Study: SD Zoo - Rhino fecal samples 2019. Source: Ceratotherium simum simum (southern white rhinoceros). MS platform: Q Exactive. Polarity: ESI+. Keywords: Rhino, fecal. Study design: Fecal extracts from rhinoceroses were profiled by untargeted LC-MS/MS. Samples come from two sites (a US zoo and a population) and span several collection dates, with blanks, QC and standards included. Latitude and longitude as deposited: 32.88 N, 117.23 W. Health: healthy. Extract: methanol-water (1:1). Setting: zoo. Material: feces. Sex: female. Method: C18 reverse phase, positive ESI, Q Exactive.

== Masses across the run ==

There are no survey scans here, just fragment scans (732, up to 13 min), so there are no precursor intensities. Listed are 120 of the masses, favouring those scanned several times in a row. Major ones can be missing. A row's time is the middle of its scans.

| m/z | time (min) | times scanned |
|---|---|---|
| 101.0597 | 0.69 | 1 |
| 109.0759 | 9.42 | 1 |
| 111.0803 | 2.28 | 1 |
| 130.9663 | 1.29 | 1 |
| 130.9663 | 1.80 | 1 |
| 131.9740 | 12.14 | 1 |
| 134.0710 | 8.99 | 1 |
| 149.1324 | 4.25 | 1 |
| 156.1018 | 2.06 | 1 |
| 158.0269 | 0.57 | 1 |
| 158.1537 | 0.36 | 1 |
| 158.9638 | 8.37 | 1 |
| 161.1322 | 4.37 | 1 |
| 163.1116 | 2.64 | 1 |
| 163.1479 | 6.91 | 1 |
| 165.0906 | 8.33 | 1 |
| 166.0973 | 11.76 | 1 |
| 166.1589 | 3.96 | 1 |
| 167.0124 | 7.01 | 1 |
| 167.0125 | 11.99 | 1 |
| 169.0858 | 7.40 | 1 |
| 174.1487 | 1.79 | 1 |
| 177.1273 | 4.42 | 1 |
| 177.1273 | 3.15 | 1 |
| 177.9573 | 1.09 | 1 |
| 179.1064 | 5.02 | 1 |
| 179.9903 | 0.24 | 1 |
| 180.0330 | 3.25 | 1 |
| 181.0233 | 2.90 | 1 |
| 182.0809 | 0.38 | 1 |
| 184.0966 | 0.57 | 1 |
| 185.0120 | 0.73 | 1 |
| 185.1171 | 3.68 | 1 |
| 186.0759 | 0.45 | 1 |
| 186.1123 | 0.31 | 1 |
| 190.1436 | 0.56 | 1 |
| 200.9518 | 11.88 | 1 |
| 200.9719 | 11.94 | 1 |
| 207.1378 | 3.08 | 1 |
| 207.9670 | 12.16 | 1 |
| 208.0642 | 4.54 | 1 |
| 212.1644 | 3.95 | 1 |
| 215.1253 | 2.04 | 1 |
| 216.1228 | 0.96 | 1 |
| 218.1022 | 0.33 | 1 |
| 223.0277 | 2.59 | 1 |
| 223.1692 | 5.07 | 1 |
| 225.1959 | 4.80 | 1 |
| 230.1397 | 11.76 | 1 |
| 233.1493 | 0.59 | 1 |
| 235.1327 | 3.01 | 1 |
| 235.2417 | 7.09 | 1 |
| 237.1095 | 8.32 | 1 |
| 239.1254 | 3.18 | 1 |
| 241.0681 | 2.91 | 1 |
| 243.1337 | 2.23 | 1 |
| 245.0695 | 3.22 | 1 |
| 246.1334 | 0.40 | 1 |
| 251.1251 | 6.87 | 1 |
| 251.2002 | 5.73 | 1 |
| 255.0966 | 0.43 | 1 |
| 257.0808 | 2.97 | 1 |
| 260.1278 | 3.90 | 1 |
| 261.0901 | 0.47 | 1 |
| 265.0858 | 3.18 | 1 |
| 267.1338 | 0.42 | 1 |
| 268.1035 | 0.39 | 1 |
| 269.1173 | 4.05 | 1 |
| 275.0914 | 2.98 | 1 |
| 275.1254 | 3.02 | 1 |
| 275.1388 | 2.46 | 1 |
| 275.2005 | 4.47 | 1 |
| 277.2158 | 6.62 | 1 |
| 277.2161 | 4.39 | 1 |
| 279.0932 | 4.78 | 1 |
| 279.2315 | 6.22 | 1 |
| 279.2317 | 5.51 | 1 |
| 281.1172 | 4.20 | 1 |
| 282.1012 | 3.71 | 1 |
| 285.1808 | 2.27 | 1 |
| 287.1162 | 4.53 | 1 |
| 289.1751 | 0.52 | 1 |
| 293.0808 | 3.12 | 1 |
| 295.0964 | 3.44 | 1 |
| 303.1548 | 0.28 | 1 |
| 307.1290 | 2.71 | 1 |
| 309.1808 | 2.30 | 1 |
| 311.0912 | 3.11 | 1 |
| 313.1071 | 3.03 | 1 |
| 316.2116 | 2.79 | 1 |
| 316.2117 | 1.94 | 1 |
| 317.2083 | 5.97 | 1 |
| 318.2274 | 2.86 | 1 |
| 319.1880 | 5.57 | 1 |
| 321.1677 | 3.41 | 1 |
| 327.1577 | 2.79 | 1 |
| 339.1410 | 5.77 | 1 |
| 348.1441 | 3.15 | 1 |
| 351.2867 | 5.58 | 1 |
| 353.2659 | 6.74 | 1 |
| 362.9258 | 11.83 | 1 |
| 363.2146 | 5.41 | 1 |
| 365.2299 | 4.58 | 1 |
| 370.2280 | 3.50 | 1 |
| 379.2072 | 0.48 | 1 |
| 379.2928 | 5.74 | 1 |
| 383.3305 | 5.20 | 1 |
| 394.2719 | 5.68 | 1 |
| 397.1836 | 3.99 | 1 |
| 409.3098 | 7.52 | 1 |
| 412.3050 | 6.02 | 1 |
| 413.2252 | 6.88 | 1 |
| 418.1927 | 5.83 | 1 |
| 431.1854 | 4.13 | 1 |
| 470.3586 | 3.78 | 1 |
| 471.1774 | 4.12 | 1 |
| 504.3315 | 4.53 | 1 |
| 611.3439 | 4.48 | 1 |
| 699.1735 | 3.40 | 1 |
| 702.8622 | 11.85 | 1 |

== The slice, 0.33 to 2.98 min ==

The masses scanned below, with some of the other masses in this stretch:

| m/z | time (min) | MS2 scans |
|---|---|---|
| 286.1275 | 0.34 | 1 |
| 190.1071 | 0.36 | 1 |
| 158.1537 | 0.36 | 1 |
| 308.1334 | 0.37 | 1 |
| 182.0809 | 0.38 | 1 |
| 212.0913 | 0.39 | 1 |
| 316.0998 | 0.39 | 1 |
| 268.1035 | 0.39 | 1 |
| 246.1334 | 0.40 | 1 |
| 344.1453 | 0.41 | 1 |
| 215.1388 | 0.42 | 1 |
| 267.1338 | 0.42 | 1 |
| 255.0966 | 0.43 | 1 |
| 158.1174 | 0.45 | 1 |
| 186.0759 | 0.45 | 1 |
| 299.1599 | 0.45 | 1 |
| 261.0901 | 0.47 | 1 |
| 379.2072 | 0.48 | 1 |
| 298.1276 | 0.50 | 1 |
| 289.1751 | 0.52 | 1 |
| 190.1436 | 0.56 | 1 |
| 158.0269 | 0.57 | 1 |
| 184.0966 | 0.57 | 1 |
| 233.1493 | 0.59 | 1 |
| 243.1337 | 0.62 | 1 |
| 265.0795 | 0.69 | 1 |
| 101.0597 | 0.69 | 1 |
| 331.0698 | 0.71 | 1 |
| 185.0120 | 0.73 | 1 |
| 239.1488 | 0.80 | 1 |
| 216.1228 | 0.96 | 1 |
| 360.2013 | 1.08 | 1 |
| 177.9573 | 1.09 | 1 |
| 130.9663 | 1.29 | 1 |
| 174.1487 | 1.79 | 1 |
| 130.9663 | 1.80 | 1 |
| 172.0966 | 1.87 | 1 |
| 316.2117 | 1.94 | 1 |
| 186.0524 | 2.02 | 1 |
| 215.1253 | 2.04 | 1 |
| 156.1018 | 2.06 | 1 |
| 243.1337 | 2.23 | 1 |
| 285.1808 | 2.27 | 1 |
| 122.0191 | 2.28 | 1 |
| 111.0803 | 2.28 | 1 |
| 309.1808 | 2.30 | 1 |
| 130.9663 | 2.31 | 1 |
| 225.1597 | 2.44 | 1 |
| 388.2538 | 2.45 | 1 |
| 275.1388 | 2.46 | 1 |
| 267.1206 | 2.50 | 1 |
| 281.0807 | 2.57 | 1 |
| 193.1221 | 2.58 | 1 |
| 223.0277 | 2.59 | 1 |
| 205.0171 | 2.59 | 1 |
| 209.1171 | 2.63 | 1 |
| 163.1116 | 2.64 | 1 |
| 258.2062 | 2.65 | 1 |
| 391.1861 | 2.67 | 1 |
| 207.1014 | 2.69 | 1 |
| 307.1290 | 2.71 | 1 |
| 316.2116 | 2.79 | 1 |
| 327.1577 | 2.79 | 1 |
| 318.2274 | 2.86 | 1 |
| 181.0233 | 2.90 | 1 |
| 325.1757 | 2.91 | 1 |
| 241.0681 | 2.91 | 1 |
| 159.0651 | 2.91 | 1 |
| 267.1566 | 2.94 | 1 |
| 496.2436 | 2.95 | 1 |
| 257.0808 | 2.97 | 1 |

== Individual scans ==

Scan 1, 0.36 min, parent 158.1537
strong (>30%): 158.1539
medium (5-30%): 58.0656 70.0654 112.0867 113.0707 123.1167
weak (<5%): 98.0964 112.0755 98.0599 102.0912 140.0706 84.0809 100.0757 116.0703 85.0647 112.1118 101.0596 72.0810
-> [M+H]+ of C9H19NO; best candidate, uncertain: 2,2,6,6-Tetramethyl-4-piperidinol, CC1(C)CC(O)CC(C)(C)N1.
Peaks: 158.1539 = precursor; 123.1167 = C9H15+ (H2O + NH3 lost); 112.1118 = C7H14N+ (C2H6O lost); 102.0912 = C5H12NO+ (C4H8 lost); 100.0757 = C5H10NO+ (C4H10 lost); 98.0964 = C6H12N+ (C3H8O lost); 85.0647 = C5H9O+ (C4H11N lost); 84.0809 = C5H10N+ (C4H10O lost); 72.0810 = C4H10N+ (C5H10O lost); 70.0654 = C4H8N+ (C5H12O lost); 58.0656 = C3H8N+ (C6H12O lost)
Ranked candidates for C9H19NO [M+H]+: 2,2,6,6-Tetramethyl-4-piperidinol, CC1(C)CC(O)CC(C)(C)N1: 65%; not listed: 35%

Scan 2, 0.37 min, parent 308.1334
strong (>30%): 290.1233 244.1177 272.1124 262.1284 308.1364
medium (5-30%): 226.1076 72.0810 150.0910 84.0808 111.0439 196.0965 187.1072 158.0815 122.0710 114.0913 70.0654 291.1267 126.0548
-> Ion C12H22NO8+, likely [M+H]+ of C12H21NO8; structure open. Likely class: Carboxylic acids and derivatives.
Peaks: 308.1364 = precursor; 290.1233 = C12H20NO7+ (H2O lost); 272.1124 = C12H18NO6+ (2 H2O lost); 262.1284 = C11H20NO6+ (CH2O2 lost); 244.1177 = C11H18NO5+ (CH2O2 + H2O lost); 226.1076 = C11H16NO4+; 196.0965 = C10H14NO3+; 158.0815 = C7H12NO3+ (C5H10O5 lost); 150.0910 = C9H12NO+; 126.0548 = C6H8NO2+ (C6H14O6 lost); 114.0913 = C6H12NO+ (C6H10O7 lost); 111.0439 = C6H7O2+ (C6H15NO6 lost); 84.0808 = C5H10N+; 72.0810 = C4H10N+; 70.0654 = C4H8N+

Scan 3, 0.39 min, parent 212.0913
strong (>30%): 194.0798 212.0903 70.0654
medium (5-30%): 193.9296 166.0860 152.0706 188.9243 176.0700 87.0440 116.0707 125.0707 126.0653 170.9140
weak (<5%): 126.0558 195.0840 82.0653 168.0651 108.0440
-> Ion formula probably C10H14NO4+. This scan alone may not settle the call.

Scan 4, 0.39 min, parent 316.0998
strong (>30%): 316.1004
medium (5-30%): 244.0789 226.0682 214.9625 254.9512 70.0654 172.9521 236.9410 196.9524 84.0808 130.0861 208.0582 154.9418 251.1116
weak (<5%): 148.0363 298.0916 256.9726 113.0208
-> [M+Na]+ of C11H19NO8; best candidate, uncertain: N-Acetylmuramic Acid, CC(=O)NC1C(O)OC(CO)C(O)C1OC(C)C(=O)O. Likely class: Organooxygen compounds.
Peaks: 316.1004 = precursor; 251.1116 = C10H19O7+ (CNNaO lost); 244.0789 = C8H15NNaO6+ (C3H4O2 lost); 226.0682 = C8H13NNaO5+ (C3H6O3 lost); 208.0582 = C8H11NNaO4+ (C3H8O4 lost); 148.0363 = C6H7NNaO2+ (C5H12O6 lost); 130.0861 = C6H12NO2+ (C5H7NaO6 lost); 113.0208 = C3H6NaO3+; 84.0808 = C5H10N+; 70.0654 = C4H8N+
Ranked candidates for C11H19NO8 [M+Na]+: N-Acetylmuramic Acid, CC(=O)NC1C(O)OC(CO)C(O)C1OC(C)C(=O)O: 75%; CC(=O)NC1C(O)OC(CO)C(O)C1OCCC(=O)O: 4%; CC(=O)NC(C=O)C(OCCC(=O)O)C(O)C(O)CO: 3%; not listed: 18%

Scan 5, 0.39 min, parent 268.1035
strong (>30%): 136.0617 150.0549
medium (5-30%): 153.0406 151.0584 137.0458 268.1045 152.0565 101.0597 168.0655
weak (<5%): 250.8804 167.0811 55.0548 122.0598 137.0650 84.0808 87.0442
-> [M+H]+ of C10H13N5O4, probably Adenosine, Nc1ncnc2c1ncn2C1OC(CO)C(O)C1O. Likely class: Purine nucleosides.
Peaks: 268.1045 = precursor; 168.0655 = C8H10NO3+ (C2H4N4O lost); 167.0811 = C8H11N2O2+ (C2H3N3O2 lost); 153.0406 = C5H5N4O2+ (C5H9NO2 lost); 150.0549 = C8H8NO2+ (C2H6N4O2 lost); 137.0458 = C5H5N4O+ (C5H9NO3 lost); 136.0617 = C5H6N5+ protonated adenine; 101.0597 = C5H9O2+ (C5H5N5O2 lost)
Ranked candidates for C10H13N5O4 [M+H]+: Adenosine, Nc1ncnc2c1ncn2C1OC(CO)C(O)C1O: 74%; not listed: 26%

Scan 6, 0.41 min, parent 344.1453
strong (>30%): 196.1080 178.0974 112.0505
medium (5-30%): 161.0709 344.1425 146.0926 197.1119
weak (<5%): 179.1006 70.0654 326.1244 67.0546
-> Candidate ion formulas, none certain: C14H22N3O7+, score 0.53. Top candidate: [M+H]+ of C14H21N3O7. If C14H22N3O7+: assigned product ions: 196.1080 C9H14N3O2+, 178.0974 C9H12N3O+, 161.0709 C9H9N2O+, 146.0926 C5H12N3O2+, 112.0505 C4H6N3O+. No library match.

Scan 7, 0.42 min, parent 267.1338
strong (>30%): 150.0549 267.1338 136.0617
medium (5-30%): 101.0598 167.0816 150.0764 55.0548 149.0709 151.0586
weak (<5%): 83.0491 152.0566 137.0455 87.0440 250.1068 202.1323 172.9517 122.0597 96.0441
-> Ion formula probably C13H19N2O4+. Another ion of the same compound would help confirm this.
Peaks: 267.1338 = precursor; 167.0816 = C8H11N2O2+ (C5H8O2 lost); 150.0764 = C5H12NO4+ (C8H7N lost); 150.0549 = C8H8NO2+ (C5H11NO2 lost); 149.0709 = C8H9N2O+ (C5H10O3 lost); 101.0598 = C5H9O2+ (C8H10N2O2 lost); 55.0548 = C4H7+

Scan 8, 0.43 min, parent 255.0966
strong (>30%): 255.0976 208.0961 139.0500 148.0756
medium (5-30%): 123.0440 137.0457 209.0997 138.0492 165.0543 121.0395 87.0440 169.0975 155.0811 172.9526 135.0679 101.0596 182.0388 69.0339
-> Ion formula probably C11H15N2O5+.
Peaks: 255.0976 = precursor; 169.0975 = C8H13N2O2+ (C3H2O3 lost); 165.0543 = C9H9O3+ (C2H6N2O2 lost); 155.0811 = C7H11N2O2+ (C4H4O3 lost); 148.0756 = C9H10NO+ (C2H5NO4 lost); 139.0500 = C6H7N2O2+ (C5H8O3 lost); 135.0679 = C8H9NO+•; 123.0440 = C7H7O2+ (C4H8N2O3 lost); 121.0395 = C6H5N2O+ (C5H10O4 lost); 101.0596 = C5H9O2+ (C6H6N2O3 lost); 87.0440 = C4H7O2+ (C7H8N2O3 lost); 69.0339 = C4H5O+ (C7H10N2O4 lost)

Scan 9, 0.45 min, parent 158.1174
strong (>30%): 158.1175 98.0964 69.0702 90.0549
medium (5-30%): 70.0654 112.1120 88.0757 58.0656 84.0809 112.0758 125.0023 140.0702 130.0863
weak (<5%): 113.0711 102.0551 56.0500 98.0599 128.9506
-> The ion is C8H16NO2+.
Peaks: 158.1175 = precursor; 130.0863 = C6H12NO2+ (C2H4 lost); 112.1120 = C7H14N+ (CH2O2 lost); 112.0758 = C6H10NO+ (C2H6O lost); 102.0551 = C4H8NO2+ (C4H8 lost); 98.0964 = C6H12N+ (C2H4O2 lost); 98.0599 = C5H8NO+ (C3H8O lost); 90.0549 = C3H8NO2+ (C5H8 lost); 88.0757 = C4H10NO+ (C4H6O lost); 84.0809 = C5H10N+ (C3H6O2 lost); 70.0654 = C4H8N+ (C4H8O2 lost); 69.0702 = C5H9+ (C3H7NO2 lost); 58.0656 = C3H8N+ (C5H8O2 lost); 56.0500 = C3H6N+ (C5H10O2 lost)

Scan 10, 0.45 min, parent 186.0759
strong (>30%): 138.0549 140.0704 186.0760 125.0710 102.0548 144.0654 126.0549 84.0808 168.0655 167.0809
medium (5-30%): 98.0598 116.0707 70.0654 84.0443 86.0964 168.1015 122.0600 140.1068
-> The ion is C8H12NO4+.
Peaks: 186.0760 = precursor; 168.0655 = C8H10NO3+ (H2O lost); 144.0654 = C6H10NO3+ (C2H2O lost); 140.0704 = C7H10NO2+ (CH2O2 lost); 138.0549 = C7H8NO2+ (CH4O2 lost); 126.0549 = C6H8NO2+ (C2H4O2 lost); 122.0600 = C7H8NO+ (CH2O2 + H2O lost); 116.0707 = C5H10NO2+ (C3H2O2 lost); 102.0548 = C4H8NO2+ (C4H4O2 lost); 98.0598 = C5H8NO+ (C3H4O3 lost); 86.0964 = C5H12N+ (C3O4 lost); 84.0808 = C5H10N+ (C3H2O4 lost); 84.0443 = C4H6NO+ (C4H6O3 lost); 70.0654 = C4H8N+ (C4H4O4 lost)

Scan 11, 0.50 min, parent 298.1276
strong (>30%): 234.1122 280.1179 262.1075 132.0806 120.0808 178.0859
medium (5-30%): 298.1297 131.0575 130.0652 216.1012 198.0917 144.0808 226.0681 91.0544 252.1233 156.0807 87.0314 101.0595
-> Ion C14H20NO6+, likely [M+H]+ of C14H19NO6; structure open. Likely class: Carboxylic acids and derivatives.
Peaks: 298.1297 = precursor; 280.1179 = C14H18NO5+ (H2O lost); 262.1075 = C14H16NO4+ (2 H2O lost); 252.1233 = C13H18NO4+ (CH2O2 lost); 234.1122 = C13H16NO3+ (CH2O2 + H2O lost); 216.1012 = C13H14NO2+; 198.0917 = C13H12NO+; 178.0859 = C10H12NO2+ (C4H8O4 lost); 156.0807 = C11H10N+; 144.0808 = C10H10N+ (C4H10O6 lost); 132.0806 = C9H10N+ (C5H10O6 lost); 130.0652 = C9H8N+ (C5H12O6 lost); 120.0808 = C8H10N+ (C6H10O6 lost); 101.0595 = C5H9O2+ (C9H11NO4 lost); 91.0544 = C7H7+
Ranked candidates for C14H19NO6 [M+H]+: O=C(O)C(Cc1ccccc1)NCC1(O)OCC(O)C1O: 24%; O=C(O)C(Cc1ccccc1)NCC(=O)C(O)C(O)CO: 19%; not listed: 57%

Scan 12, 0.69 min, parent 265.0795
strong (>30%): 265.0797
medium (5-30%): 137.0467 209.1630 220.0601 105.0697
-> The ion is C10H14N2NaO5+. Another ion of the same compound would help confirm this.
Peaks: 265.0797 = precursor; 137.0467 = C7H7NO2+•; 105.0697 = C8H9+ (C2H5N2NaO5 lost)

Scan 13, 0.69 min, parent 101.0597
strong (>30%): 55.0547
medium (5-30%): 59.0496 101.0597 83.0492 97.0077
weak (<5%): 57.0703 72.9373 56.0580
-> The ion is C5H9O2+. Likely class: Lactones.
Peaks: 101.0597 = precursor; 83.0492 = C5H7O+ (H2O lost); 59.0496 = C3H7O+ (C2H2O lost); 55.0547 = C4H7+ (CH2O2 lost)

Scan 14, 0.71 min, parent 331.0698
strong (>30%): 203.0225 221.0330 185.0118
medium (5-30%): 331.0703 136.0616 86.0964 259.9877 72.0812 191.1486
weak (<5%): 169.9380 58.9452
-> Precursor loses C6H10O4 to 185.0118. Small ions: 136.0616 C5H6N5+, 86.0964 C5H12N+, 72.0812 C4H10N+. Formula: undetermined. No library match.

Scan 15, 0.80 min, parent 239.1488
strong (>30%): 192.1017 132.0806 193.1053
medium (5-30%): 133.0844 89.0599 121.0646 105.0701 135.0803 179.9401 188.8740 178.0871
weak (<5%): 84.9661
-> Ion formula probably C10H23O6+. Much of the strong signal is not assigned to this ion.

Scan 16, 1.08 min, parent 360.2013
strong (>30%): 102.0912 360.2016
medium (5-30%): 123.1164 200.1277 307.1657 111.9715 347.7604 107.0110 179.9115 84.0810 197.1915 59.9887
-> Ion C17H30NO7+, likely [M+H]+ of C17H29NO7; structure open.
Peaks: 360.2016 = precursor; 200.1277 = C10H18NO3+ (C7H12O4 lost); 123.1164 = C9H15+; 102.0912 = C5H12NO+; 84.0810 = C5H10N+
Ranked candidates for C17H29NO7 [M+H]+: CC1(C)CC(OC(=O)CC(CC(=O)O)C(=O)O)CC(C)(C)N1CCO (in silico): 13%; not listed: 87%

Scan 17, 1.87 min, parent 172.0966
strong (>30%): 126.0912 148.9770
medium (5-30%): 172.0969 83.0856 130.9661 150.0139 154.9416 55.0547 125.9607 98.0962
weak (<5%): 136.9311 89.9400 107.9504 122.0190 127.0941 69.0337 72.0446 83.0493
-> Ion C8H14NO3+, likely [M+H]+ of C8H13NO3; structure open.
Peaks: 172.0969 = precursor; 126.0912 = C7H12NO+ (CH2O2 lost); 98.0962 = C6H12N+ (C2H2O3 lost); 83.0856 = C6H11+ (C2H3NO3 lost); 55.0547 = C4H7+ (C4H7NO3 lost)

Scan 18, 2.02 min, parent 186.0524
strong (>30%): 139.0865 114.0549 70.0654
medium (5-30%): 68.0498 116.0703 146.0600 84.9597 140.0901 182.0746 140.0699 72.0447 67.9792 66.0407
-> The ion is C9H9NNaO2+. Another ion of the same compound would help confirm this.

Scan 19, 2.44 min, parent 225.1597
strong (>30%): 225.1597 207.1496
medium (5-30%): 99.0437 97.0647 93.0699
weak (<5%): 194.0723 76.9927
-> Ion C12H21N2O2+, likely [M+H]+ of C12H20N2O2; structure open.
Peaks: 225.1597 = precursor; 207.1496 = C12H19N2O+ (H2O lost); 99.0437 = C5H7O2+ (C7H14N2 lost); 97.0647 = C6H9O+ (C6H12N2O lost); 93.0699 = C7H9+ (C5H12N2O2 lost)
Ranked candidates for C12H20N2O2 [M+H]+: 8-(1-methylimidazol-2-yl)octanoic acid, Cn1ccnc1CCCCCCCC(=O)O: 34%; 9-(1H-imidazol-2-yl)nonanoic acid, O=C(O)CCCCCCCCc1ncc[nH]1: 4%; not listed: 62%

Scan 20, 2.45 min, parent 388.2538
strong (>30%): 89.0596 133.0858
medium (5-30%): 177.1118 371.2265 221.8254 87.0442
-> C16H34O9, seen as [M+NH4]+; assigned to Octaethylene glycol, OCCOCCOCCOCCOCCOCCOCCOCCO. Likely class: Organooxygen compounds.
Peaks: 371.2265 = C16H35O9+ (NH3 lost); 177.1118 = C8H17O4+ (*CCOCCOCCOCCO); 133.0858 = C6H13O3+ (*CCOCCOCCO); 89.0596 = C4H9O2+ (*CCOCCO); 87.0442 = C4H7O2+
Ranked candidates for C16H34O9 [M+NH4]+: Octaethylene glycol, OCCOCCOCCOCCOCCOCCOCCOCCO: 91%; not listed: 9%

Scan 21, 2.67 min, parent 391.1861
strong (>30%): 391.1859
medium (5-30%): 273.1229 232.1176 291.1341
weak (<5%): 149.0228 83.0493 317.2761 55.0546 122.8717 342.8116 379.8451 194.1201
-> Ion formula probably C20H27N2O6+.
Peaks: 391.1859 = precursor; 291.1341 = C15H19N2O4+ (C5H8O2 lost); 273.1229 = C15H17N2O3+ (C5H10O3 lost); 232.1176 = C10H18NO5+ (C10H9NO lost); 149.0228 = C8H5O3+; 83.0493 = C5H7O+; 55.0546 = C4H7+

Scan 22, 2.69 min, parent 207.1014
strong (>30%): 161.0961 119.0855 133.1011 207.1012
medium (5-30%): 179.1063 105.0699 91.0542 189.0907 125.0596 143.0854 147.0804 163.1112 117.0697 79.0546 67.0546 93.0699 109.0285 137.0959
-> Level 3: related to the [M+H]+ ion of Terrecyclic Acid, C=C1C(=O)CC2C3CCC(C(=O)O)C12CC3(C)C, with -C3H6 (-42.0470 Da). Formula C12H14O3, [M+H]+. Treat the relationship as a lead only.
Peaks: 207.1012 = precursor; 189.0907 = C12H13O2+ (H2O lost); 179.1063 = C11H15O2+ (CO lost); 161.0961 = C11H13O+ (CH2O2 lost); 147.0804 = C10H11O+ (C2H4O2 lost); 143.0854 = C11H11+ (CH2O2 + H2O lost); 133.1011 = C10H13+ (C2H2O3 lost); 119.0855 = C9H11+ (C3H4O3 lost); 117.0697 = C9H9+ (C3H6O3 lost); 109.0285 = C6H5O2+ (C6H10O lost); 105.0699 = C8H9+ (C4H6O3 lost); 93.0699 = C7H9+ (C5H6O3 lost); 91.0542 = C7H7+ (C5H8O3 lost); 79.0546 = C6H7+ (C6H8O3 lost)

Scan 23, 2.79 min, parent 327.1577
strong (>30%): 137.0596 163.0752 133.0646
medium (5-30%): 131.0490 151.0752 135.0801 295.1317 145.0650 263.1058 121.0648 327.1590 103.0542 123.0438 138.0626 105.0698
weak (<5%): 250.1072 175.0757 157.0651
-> The ion is C20H23O4+.
Peaks: 327.1590 = precursor; 263.1058 = C18H15O2+; 175.0757 = C11H11O2+ (C9H12O2 lost); 163.0752 = C10H11O2+ (C10H12O2 lost); 157.0651 = C11H9O+ (C9H14O3 lost); 151.0752 = C9H11O2+ (C11H12O2 lost); 145.0650 = C10H9O+ (C10H14O3 lost); 137.0596 = C8H9O2+ (C12H14O2 lost); 135.0801 = C9H11O+ (C11H12O3 lost); 133.0646 = C9H9O+ (C11H14O3 lost); 131.0490 = C9H7O+ (C11H16O3 lost); 123.0438 = C7H7O2+; 121.0648 = C8H9O+; 105.0698 = C8H9+; 103.0542 = C8H7+

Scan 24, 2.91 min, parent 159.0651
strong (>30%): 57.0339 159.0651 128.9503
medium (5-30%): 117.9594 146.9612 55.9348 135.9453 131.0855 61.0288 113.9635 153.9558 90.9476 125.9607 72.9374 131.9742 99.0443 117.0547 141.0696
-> Ion formula probably C7H11O4+. May be an in-source fragment.

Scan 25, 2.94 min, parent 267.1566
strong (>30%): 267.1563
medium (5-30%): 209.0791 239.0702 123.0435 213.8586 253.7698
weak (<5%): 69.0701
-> The ion is C13H24NaO4+. Another ion of the same compound would help confirm this.

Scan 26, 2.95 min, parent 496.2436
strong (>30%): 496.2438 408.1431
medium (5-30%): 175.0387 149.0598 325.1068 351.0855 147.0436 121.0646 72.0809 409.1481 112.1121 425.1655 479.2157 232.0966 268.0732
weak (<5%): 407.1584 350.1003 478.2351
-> Ion C27H34N3O6+, likely [M+H]+ of C27H33N3O6; structure open.
Peaks: 496.2438 = precursor; 408.1431 = C23H22NO6+ (C4H12N2 lost); 351.0855 = C20H15O6+ (C7H19N3 lost); 325.1068 = C19H17O5+ (C8H17N3O lost); 268.0732 = C16H12O4+•; 232.0966 = C13H14NO3+; 175.0387 = C10H7O3+; 149.0598 = C9H9O2+; 147.0436 = C9H7O2+; 121.0646 = C8H9O+; 112.1121 = C7H14N+; 72.0809 = C4H10N+
Ranked candidates for C27H33N3O6 [M+H]+: COc1ccc2cc1Oc1cc(cc(OC)c1O)C=CC(=O)NCCCCNCCCNC(=O)C=C2: 7%; COc1cc2ccc1Oc1cc(cc(OC)c1O)C=CC(=O)NCCCCNCCCNC(=O)C=C2 (in silico): 5%; COc1c2ccc(c1OC)Oc1cc(ccc1O)C=CC(=O)NCCCNCCCCNC(=O)C=C2: 4%; not listed: 84%

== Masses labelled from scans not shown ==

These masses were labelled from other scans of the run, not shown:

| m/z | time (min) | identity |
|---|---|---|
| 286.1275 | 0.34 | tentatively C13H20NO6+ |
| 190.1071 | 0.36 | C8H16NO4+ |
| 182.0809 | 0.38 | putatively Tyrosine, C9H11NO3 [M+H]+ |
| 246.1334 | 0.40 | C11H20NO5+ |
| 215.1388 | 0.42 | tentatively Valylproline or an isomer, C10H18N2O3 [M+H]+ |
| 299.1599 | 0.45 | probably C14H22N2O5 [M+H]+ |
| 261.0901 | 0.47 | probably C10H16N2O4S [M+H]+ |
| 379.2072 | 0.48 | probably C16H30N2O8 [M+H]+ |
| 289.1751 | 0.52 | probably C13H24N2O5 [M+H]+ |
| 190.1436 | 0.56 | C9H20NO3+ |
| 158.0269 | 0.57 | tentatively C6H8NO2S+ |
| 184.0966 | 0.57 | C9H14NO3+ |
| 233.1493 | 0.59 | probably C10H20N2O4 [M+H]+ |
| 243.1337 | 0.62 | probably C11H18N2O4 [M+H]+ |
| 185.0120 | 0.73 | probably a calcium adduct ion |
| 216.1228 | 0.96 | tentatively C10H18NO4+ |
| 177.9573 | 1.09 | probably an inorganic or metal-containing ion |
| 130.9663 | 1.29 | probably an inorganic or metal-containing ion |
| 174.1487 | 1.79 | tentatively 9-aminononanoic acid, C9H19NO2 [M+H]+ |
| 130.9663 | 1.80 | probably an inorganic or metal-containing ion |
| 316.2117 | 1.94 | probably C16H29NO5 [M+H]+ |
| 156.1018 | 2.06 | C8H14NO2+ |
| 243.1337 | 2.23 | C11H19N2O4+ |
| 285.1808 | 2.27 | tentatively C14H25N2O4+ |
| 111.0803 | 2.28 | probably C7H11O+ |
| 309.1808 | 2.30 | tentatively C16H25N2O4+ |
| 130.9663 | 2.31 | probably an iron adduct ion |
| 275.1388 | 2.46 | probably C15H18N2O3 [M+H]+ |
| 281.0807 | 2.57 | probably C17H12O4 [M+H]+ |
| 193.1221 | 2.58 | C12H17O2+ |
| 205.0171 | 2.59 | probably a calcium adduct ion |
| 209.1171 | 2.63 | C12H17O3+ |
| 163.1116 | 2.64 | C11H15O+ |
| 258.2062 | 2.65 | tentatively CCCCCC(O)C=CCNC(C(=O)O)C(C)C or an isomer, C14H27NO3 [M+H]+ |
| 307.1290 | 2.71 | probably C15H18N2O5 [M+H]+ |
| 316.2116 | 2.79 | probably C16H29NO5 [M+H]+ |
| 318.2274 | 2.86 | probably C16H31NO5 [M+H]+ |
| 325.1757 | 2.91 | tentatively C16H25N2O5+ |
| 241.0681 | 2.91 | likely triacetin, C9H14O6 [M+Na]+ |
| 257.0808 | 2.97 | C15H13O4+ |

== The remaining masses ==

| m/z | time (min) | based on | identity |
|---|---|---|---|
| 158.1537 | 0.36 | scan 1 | tentatively 2,2,6,6-Tetramethyl-4-piperidinol, C9H19NO [M+H]+, usually a lab contaminant |
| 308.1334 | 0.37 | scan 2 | probably C12H21NO8 [M+H]+ |
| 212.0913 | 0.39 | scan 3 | tentatively C10H14NO4+ |
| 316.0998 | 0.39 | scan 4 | tentatively N-Acetylmuramic Acid, C11H19NO8 [M+Na]+ |
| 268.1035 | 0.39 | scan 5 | likely Adenosine, C10H13N5O4 [M+H]+ |
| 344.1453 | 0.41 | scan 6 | no label |
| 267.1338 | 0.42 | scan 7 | tentatively C13H19N2O4+ |
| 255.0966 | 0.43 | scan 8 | tentatively C11H15N2O5+ |
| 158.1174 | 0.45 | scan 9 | C8H16NO2+ |
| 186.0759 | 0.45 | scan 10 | C8H12NO4+ |
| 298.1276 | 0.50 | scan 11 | probably C14H19NO6 [M+H]+ |
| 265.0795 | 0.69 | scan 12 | probably C10H14N2NaO5+ |
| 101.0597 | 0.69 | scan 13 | C5H9O2+ |
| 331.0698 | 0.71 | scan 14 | no label |
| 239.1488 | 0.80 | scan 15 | tentatively C10H23O6+ (the spectrum may be mixed) |
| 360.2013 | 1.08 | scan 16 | probably C17H29NO7 [M+H]+ |
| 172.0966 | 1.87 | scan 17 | probably C8H13NO3 [M+H]+ |
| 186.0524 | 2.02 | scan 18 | probably C9H9NNaO2+ |
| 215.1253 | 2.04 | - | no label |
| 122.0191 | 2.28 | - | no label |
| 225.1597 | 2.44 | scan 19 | probably C12H20N2O2 [M+H]+ |
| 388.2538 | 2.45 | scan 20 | Octaethylene glycol, C16H34O9 [M+NH4]+, usually a lab contaminant |
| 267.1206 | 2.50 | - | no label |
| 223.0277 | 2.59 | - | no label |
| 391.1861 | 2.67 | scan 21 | tentatively C20H27N2O6+ |
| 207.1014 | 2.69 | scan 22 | probably C12H14O3 [M+H]+ |
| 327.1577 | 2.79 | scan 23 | C20H23O4+ |
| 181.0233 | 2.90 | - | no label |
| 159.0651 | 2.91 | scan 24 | tentatively C7H11O4+ |
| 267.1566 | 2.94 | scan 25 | probably C13H24NaO4+ |
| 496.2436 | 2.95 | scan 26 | probably C27H33N3O6 [M+H]+ |